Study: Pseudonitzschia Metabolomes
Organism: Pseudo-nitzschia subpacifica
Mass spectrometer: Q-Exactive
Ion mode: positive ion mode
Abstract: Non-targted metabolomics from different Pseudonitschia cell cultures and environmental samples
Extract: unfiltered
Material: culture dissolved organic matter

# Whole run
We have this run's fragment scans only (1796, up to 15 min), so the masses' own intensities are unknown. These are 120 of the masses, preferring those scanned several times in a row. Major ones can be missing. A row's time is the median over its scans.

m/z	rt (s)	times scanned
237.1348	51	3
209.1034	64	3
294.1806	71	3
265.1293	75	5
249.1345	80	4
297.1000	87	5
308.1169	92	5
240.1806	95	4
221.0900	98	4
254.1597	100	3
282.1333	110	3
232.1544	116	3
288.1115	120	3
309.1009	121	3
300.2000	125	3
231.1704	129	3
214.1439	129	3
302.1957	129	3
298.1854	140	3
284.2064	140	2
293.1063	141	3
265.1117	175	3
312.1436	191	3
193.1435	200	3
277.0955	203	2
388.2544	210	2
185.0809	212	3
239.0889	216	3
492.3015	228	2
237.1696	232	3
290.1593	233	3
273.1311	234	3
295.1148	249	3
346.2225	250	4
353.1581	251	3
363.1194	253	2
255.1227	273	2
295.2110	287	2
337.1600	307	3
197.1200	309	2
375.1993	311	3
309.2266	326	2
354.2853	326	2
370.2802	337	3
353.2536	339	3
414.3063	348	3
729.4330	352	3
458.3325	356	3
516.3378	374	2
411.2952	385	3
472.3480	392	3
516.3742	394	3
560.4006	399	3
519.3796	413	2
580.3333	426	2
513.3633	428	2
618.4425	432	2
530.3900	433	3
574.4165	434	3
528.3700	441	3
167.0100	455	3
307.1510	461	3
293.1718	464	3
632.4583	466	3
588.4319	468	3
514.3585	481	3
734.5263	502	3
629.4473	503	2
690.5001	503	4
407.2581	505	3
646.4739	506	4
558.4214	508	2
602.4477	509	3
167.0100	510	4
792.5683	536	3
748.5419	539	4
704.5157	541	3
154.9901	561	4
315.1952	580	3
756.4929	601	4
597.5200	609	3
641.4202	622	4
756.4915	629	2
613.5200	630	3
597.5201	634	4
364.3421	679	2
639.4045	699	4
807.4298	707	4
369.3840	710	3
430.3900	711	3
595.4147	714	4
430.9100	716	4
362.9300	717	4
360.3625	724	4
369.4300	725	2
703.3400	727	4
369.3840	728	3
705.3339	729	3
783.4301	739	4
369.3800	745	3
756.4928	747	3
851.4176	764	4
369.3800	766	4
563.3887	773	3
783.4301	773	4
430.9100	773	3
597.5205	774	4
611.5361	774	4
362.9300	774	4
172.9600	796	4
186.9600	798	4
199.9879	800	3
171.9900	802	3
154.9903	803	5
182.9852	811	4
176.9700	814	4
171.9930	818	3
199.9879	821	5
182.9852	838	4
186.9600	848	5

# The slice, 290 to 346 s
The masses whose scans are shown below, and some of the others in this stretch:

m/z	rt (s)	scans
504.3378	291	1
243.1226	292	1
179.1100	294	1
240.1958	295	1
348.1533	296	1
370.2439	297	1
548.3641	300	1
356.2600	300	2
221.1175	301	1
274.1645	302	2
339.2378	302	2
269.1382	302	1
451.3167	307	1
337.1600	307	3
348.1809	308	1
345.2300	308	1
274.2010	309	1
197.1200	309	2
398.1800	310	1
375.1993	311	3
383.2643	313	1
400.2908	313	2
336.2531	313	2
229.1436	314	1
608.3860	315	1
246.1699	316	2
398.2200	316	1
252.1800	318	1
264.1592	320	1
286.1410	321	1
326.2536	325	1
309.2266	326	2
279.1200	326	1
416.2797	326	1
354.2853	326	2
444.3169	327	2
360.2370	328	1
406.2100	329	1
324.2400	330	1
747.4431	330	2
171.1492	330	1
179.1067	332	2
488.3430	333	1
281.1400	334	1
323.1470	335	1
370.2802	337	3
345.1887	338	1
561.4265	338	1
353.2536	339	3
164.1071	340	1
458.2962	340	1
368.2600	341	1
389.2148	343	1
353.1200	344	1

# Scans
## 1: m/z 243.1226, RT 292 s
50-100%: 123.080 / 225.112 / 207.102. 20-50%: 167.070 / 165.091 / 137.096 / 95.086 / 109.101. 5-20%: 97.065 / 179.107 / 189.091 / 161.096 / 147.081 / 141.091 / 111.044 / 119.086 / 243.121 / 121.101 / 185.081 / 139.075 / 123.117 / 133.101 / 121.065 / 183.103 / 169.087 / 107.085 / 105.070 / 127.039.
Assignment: C12H19O5+; most likely C12H18O5 as [M+H]+. No structure assigned.
Peak assignments: 95.086 C7H11+; 97.065 C6H9O+; 105.070 C8H9+; 107.085 C8H11+; 109.101 C8H13+; 111.044 C6H7O2+; 119.086 C9H11+; 121.065 C8H9O+; 121.101 C9H13+; 123.080 C8H11O+; 123.117 C9H15+; 127.039 C6H7O3+; 133.101 C10H13+; 137.096 C9H13O+; 139.075 C8H11O2+; 141.091 C8H13O2+; 147.081 C10H11O+; 161.096 C11H13O+; 165.091 C10H13O2+; 167.070 C9H11O3+; 169.087 C9H13O3+; 179.107 C11H15O2+; 185.081 C9H13O4+; 189.091 C12H13O2+; 207.102 C12H15O3+; 225.112 C12H17O4+; 243.121 precursor

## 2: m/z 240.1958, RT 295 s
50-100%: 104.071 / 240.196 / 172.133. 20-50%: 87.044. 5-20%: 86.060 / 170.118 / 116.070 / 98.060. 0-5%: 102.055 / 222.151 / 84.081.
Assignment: C14H26NO2+; most likely C14H25NO2 as [M+H]+. No structure assigned.
Peak assignments: 86.060 C4H8NO+; 87.044 C4H7O2+; 98.060 C5H8NO+; 104.071 C4H10NO2+; 116.070 C5H10NO2+; 170.118 C9H16NO2+; 172.133 C9H18NO2+; 240.196 precursor
Possible structures for C14H25NO2 [M+H]+ (probability): 0.11 CC(C)=CCN(CC=C(C)C)CCCC(=O)O (in silico); 0.89 none of these

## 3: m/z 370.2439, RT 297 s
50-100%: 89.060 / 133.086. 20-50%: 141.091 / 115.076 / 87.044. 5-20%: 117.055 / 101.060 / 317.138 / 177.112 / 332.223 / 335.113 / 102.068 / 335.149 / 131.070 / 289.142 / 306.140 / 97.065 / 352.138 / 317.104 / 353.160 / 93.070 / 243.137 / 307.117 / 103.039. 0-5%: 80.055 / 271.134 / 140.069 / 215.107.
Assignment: C16H36NO8+; most likely C16H32O8 as [M+NH4]+. No structure assigned.
Peak assignments: 87.044 C4H7O2+; 89.060 C4H9O2+; 93.070 C7H9+; 97.065 C6H9O+; 101.060 C5H9O2+; 103.039 C4H7O3+; 115.076 C6H11O2+; 117.055 C5H9O3+; 131.070 C6H11O3+; 133.086 C6H13O3+; 141.091 C8H13O2+; 177.112 C8H17O4+

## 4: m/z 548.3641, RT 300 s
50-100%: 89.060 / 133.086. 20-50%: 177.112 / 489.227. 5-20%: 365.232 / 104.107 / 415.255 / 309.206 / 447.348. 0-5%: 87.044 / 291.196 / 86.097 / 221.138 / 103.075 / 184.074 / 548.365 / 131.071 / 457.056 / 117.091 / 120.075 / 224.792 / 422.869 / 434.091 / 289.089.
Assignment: C24H54NO12+; most likely C24H50O12 as [M+NH4]+. No structure assigned. Likely class: Organooxygen compounds.
Peak assignments: 89.060 C4H9O2+; 133.086 C6H13O3+; 177.112 C8H17O4+; 415.255 C18H39O10+; 548.365 precursor
Possible structures for C24H50O12 [M+NH4]+ (probability): 0.13 CCOCCOCCOCCOCCOCCOCCOCCOCCOCCOCCOCCO (in silico); 0.87 none of these

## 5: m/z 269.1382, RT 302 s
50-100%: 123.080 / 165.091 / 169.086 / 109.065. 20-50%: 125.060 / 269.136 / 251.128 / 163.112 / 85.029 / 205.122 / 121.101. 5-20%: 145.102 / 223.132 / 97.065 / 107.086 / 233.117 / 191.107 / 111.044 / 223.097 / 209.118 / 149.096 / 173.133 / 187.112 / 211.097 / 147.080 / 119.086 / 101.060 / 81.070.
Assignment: The ion is C14H21O5+.
Peak assignments: 81.070 C6H9+; 85.029 C4H5O2+; 97.065 C6H9O+; 101.060 C5H9O2+; 107.086 C8H11+; 109.065 C7H9O+; 111.044 C6H7O2+; 119.086 C9H11+; 121.101 C9H13+; 123.080 C8H11O+; 125.060 C7H9O2+; 145.102 C11H13+; 147.080 C10H11O+; 149.096 C10H13O+; 163.112 C11H15O+; 165.091 C10H13O2+; 169.086 C9H13O3+; 173.133 C13H17+; 187.112 C13H15O+; 191.107 C12H15O2+; 205.122 C13H17O2+; 209.118 C12H17O3+; 211.097 C11H15O4+; 223.097 C12H15O4+; 223.132 C13H19O3+; 233.117 C14H17O3+; 251.128 C14H19O4+; 269.136 precursor

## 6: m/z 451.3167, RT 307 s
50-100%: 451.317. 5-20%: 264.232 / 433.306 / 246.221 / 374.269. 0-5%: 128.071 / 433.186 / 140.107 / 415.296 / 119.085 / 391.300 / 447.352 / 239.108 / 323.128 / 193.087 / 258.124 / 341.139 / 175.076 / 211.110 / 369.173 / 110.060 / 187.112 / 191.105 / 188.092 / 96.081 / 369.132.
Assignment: The ion is C25H43N2O5+.
Peak assignments: 119.085 C9H11+; 128.071 C6H10NO2+; 140.107 C8H14NO+; 193.087 C11H13O3+; 239.108 C16H15O2+; 246.221 C17H28N+; 264.232 C17H30NO+; 374.269 C23H36NO3+; 415.296 C25H39N2O3+; 433.306 C25H41N2O4+; 451.317 precursor

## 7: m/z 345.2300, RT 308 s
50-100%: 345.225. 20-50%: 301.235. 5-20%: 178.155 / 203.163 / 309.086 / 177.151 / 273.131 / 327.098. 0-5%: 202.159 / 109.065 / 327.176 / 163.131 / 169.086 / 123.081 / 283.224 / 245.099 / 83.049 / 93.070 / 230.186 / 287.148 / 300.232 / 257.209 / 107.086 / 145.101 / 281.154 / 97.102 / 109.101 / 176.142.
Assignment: Fragments with one fitting formula: 123.081 C8H11O+, 109.065 C7H9O+, 83.049 C5H7O+.

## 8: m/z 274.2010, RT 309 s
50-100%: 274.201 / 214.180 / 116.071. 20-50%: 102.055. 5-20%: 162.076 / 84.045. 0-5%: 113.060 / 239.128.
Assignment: The ion is C14H28NO4+. Likely class: Carboxylic acids and derivatives.
Peak assignments: 84.045 C4H6NO+; 102.055 C4H8NO2+; 116.071 C5H10NO2+; 162.076 C6H12NO4+; 214.180 C12H24NO2+; 274.201 precursor

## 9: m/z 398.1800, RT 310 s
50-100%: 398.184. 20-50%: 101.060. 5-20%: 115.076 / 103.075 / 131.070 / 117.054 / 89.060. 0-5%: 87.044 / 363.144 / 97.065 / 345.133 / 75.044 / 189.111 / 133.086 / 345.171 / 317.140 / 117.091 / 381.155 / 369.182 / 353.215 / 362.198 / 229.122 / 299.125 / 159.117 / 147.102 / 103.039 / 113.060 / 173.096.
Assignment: Precursor loses H2O + NH3 to 363.144. Candidate ion formulas, none certain: C19H28NO8+, score 0.53. The first would be C19H24O8 as [M+NH4]+. If C19H28NO8+: fragment formulas: 381.155 C19H25O8+, 363.144 C19H23O7+, 345.133 C19H21O6+, 317.140 C18H21O5+, 229.122 C15H17O2+, 173.096 C12H13O+, 159.117 C12H15+, 147.102 C7H15O3+, 133.086 C6H13O3+, 131.070 C6H11O3+, 117.091 C6H13O2+, 117.054 C5H9O3+, 115.076 C6H11O2+, 113.060 C6H9O2+, 103.075 C5H11O2+, 103.039 C4H7O3+, 101.060 C5H9O2+, 97.065 C6H9O+, 89.060 C4H9O2+, 87.044 C4H7O2+, 75.044 C3H7O2+.

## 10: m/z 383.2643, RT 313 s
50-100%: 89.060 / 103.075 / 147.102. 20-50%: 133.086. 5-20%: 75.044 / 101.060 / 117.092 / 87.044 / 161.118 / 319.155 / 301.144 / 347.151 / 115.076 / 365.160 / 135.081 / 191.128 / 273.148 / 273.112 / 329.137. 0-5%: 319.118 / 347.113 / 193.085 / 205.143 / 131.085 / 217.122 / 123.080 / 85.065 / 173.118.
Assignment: C18H39O8+; most likely C18H38O8 as [M+H]+. No structure assigned. Likely class: Organooxygen compounds.
Peak assignments: 75.044 C3H7O2+; 87.044 C4H7O2+; 89.060 C4H9O2+; 101.060 C5H9O2+; 103.075 C5H11O2+; 115.076 C6H11O2+; 117.092 C6H13O2+; 131.085 C10H11+; 133.086 C6H13O3+; 135.081 C9H11O+; 147.102 C7H15O3+; 161.118 C8H17O3+; 191.128 C9H19O4+; 193.085 C11H13O3+; 205.143 C10H21O4+

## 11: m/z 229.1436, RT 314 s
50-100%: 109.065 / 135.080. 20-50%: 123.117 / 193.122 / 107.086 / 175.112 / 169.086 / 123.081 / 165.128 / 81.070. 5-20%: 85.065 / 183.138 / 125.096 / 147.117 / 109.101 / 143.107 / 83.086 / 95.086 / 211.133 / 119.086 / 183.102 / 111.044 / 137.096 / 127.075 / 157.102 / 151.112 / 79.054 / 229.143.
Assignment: The ion is C12H21O4+.
Peak assignments: 79.054 C6H7+; 81.070 C6H9+; 83.086 C6H11+; 85.065 C5H9O+; 95.086 C7H11+; 107.086 C8H11+; 109.065 C7H9O+; 109.101 C8H13+; 111.044 C6H7O2+; 119.086 C9H11+; 123.081 C8H11O+; 123.117 C9H15+; 125.096 C8H13O+; 127.075 C7H11O2+; 135.080 C9H11O+; 137.096 C9H13O+; 143.107 C8H15O2+; 147.117 C11H15+; 151.112 C10H15O+; 157.102 C12H13+; 165.128 C11H17O+; 169.086 C9H13O3+; 175.112 C12H15O+; 183.102 C10H15O3+; 183.138 C11H19O2+; 193.122 C12H17O2+; 211.133 C12H19O3+; 229.143 precursor

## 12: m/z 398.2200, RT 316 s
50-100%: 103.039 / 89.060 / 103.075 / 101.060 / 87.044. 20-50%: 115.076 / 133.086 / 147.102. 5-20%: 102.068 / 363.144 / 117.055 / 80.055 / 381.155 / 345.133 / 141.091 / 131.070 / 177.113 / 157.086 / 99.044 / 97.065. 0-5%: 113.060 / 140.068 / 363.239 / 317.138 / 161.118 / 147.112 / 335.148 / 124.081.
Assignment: Fragments with one fitting formula: 157.086 C8H13O3+, 147.102 C7H15O3+, 141.091 C8H13O2+, 133.086 C6H13O3+, 131.070 C6H11O3+, 117.055 C5H9O3+, 115.076 C6H11O2+, 103.075 C5H11O2+, 103.039 C4H7O3+, 101.060 C5H9O2+, 99.044 C5H7O2+, 97.065 C6H9O+, 89.060 C4H9O2+, 87.044 C4H7O2+. Candidate ion formulas, none certain: C17H36NO7S+, score 0.17.

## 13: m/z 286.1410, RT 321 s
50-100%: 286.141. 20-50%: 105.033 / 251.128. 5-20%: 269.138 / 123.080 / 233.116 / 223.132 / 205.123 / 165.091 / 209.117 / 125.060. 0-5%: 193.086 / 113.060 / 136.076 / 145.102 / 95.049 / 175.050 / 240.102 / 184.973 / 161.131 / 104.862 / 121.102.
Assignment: C15H21NNaO3+; most likely C15H21NO3 as [M+Na]+. No structure assigned. This ion alone may not settle the call.
Peak assignments: 95.049 C6H7O+; 105.033 C7H5O+; 113.060 C6H9O2+; 121.102 C9H13+; 123.080 C8H11O+; 125.060 C7H9O2+; 136.076 C8H10NO+; 145.102 C11H13+; 165.091 C10H13O2+; 193.086 C11H13O3+; 205.123 C13H17O2+; 209.117 C12H17O3+; 223.132 C13H19O3+; 269.138 C15H20NNaO2+•; 286.141 precursor

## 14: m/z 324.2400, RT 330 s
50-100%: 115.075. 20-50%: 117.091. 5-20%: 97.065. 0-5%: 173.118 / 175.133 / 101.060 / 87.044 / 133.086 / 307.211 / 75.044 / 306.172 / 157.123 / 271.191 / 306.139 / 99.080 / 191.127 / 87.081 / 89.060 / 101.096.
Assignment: Fragments with one fitting formula: 117.091 C6H13O2+, 115.075 C6H11O2+, 97.065 C6H9O+.

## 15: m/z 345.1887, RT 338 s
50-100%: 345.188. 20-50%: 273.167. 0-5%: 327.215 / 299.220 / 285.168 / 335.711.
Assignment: C15H30NaO7+; most likely C15H30O7 as [M+Na]+. No structure assigned.
Peak assignments: 273.167 C12H26NaO5+; 345.188 precursor
Possible structures for C15H30O7 [M+Na]+ (probability): 0.46 CCCCOCCOCCOCCOCCOCCC(=O)O; 0.04 CC(O)COC(C)COC(C)COC(C)COCCC(=O)O; 0.50 none of these

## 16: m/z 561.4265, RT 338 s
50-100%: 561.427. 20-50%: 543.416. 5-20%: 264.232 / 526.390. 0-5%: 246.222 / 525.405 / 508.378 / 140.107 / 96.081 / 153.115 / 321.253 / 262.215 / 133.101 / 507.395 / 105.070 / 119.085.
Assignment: The ion is C33H57N2O5+.
Peak assignments: 96.081 C6H10N+; 140.107 C8H14NO+; 246.222 C17H28N+; 264.232 C17H30NO+; 321.253 C19H33N2O2+; 508.378 C33H50NO3+; 525.405 C33H53N2O3+; 526.390 C33H52NO4+; 543.416 C33H55N2O4+; 561.427 precursor

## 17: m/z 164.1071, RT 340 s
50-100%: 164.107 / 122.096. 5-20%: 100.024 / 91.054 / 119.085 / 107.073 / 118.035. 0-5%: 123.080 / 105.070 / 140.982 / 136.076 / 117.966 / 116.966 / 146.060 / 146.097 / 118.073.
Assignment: C10H14NO+; most likely C10H13NO as [M+H]+. No structure assigned. Likely class: Benzene and substituted derivatives.
Peak assignments: 91.054 C7H7+; 105.070 C8H9+; 119.085 C9H11+; 122.096 C8H12N+; 123.080 C8H11O+; 164.107 precursor
Possible structures for C10H13NO [M+H]+ (probability): 0.06 N-(2,4-Dimethylphenyl)acetamide, CC(=O)Nc1ccc(C)cc1C; 0.05 N-(2,6-Dimethylphenyl)acetamide, CC(=O)Nc1c(C)cccc1C; 0.89 none of these

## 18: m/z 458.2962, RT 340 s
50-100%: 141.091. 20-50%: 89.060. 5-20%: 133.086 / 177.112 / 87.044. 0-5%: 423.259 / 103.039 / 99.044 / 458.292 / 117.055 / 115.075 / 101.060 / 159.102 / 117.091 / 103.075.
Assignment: C20H44NO10+; most likely C20H40O10 as [M+NH4]+. No structure assigned.
Peak assignments: 87.044 C4H7O2+; 89.060 C4H9O2+; 99.044 C5H7O2+; 103.039 C4H7O3+; 133.086 C6H13O3+; 141.091 C8H13O2+; 177.112 C8H17O4+; 423.259 C20H39O9+; 458.292 precursor

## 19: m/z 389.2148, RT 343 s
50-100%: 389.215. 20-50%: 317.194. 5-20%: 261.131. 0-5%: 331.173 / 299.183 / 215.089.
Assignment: C17H34NaO8+; most likely C17H34O8 as [M+Na]+. No structure assigned.
Peak assignments: 261.131 C10H22NaO6+; 299.183 C14H28NaO5+; 317.194 C14H30NaO6+; 331.173 C14H28NaO7+; 389.215 precursor
Possible structures for C17H34O8 [M+Na]+ (probability): 0.48 CCCCOCCOCCOCCOCCOCCOCCC(=O)O; 0.05 CCCCOC(=O)CCOCCOCCOCCOCCOCCO; 0.04 C=CCOCCOCCOCCOCCOCCOCCOCCO; 0.43 none of these

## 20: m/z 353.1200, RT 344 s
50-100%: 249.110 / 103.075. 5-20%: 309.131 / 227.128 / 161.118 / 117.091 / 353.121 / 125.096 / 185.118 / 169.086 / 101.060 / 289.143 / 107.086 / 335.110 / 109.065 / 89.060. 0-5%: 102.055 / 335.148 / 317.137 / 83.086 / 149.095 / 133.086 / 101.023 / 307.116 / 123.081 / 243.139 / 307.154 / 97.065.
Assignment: Ion formula probably C15H22NaO8+.
Peak assignments: 83.086 C6H11+; 89.060 C4H9O2+; 101.060 C5H9O2+; 103.075 C5H11O2+; 107.086 C8H11+; 109.065 C7H9O+; 117.091 C6H13O2+; 125.096 C8H13O+; 133.086 C6H13O3+; 149.095 C10H13O+; 161.118 C8H17O3+; 169.086 C9H13O3+; 185.118 C10H17O3+; 227.128 C12H19O4+; 249.110 C12H18NaO4+; 309.131 C14H22NaO6+; 335.110 C15H20NaO7+; 353.121 precursor

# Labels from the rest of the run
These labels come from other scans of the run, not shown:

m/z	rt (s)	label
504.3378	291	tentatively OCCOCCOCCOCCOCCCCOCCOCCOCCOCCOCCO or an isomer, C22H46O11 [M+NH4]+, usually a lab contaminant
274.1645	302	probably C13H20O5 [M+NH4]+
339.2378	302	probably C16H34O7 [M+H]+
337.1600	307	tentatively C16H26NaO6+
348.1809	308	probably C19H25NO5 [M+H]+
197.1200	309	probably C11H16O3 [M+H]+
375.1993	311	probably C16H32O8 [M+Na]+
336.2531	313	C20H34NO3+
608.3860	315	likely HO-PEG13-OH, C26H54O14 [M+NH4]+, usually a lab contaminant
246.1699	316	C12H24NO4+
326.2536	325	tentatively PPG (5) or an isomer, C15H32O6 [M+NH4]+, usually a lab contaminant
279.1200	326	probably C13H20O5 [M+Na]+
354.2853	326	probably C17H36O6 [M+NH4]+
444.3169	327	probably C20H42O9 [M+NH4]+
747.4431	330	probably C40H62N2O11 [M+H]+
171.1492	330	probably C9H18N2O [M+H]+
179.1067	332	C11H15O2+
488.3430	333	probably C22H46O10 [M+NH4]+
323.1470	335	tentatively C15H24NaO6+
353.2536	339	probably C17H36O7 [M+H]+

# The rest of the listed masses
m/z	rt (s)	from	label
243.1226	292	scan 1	probably C12H18O5 [M+H]+
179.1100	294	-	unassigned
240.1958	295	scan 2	probably C14H25NO2 [M+H]+
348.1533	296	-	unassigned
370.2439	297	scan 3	probably C16H32O8 [M+NH4]+
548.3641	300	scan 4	probably C24H50O12 [M+NH4]+, in a PEG-type series, so probably a contaminant
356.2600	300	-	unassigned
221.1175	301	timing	probably [M+H-2H2O]+ of the molecule that gives 274.1645 (C13H20O5)
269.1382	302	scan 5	C14H21O5+
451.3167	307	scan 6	C25H43N2O5+
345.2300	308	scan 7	unassigned
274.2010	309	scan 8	C14H28NO4+
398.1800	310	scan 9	unassigned
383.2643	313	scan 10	probably C18H38O8 [M+H]+
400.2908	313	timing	probably [M+NH4]+ of the molecule that gives 383.2643 (C18H38O8)
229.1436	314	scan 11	C12H21O4+
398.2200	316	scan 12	unassigned
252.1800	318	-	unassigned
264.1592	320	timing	probably [M+H]+ of the molecule that gives 286.1410 (C15H21NO3)
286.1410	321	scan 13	probably C15H21NO3 [M+Na]+
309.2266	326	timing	probably [M+H]+ of the molecule that gives 326.2536 (tentatively PPG (5) or an isomer), usually a lab contaminant
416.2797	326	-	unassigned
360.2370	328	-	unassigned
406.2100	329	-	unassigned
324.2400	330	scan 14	unassigned
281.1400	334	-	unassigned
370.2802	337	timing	probably [M+NH4]+ of the molecule that gives 353.2536 (C17H36O7)
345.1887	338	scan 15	probably C15H30O7 [M+Na]+
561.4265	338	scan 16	C33H57N2O5+
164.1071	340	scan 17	probably C10H13NO [M+H]+
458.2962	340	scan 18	probably C20H40O10 [M+NH4]+
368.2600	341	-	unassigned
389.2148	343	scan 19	probably C17H34O8 [M+Na]+
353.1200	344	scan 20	tentatively C15H22NaO8+

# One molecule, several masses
- At 302 s, 2 masses probably come from one molecule, C13H20O5: 274.1645 [M+NH4]+ and 221.1175 [M+H-2H2O]+.
- At 313 s, 2 masses probably come from one molecule, C18H38O8: 383.2643 [M+H]+ and 400.2908 [M+NH4]+.
- At 321 s, 2 masses probably come from one molecule, C15H21NO3: 286.1410 [M+Na]+ and 264.1592 [M+H]+.
- At 325 s, 2 masses probably come from one molecule, tentatively PPG (5) or an isomer (C15H32O6), usually a lab contaminant: 326.2536 [M+NH4]+ and 309.2266 [M+H]+.
- At 339 s, 2 masses probably come from one molecule, C17H36O7: 353.2536 [M+H]+ and 370.2802 [M+NH4]+.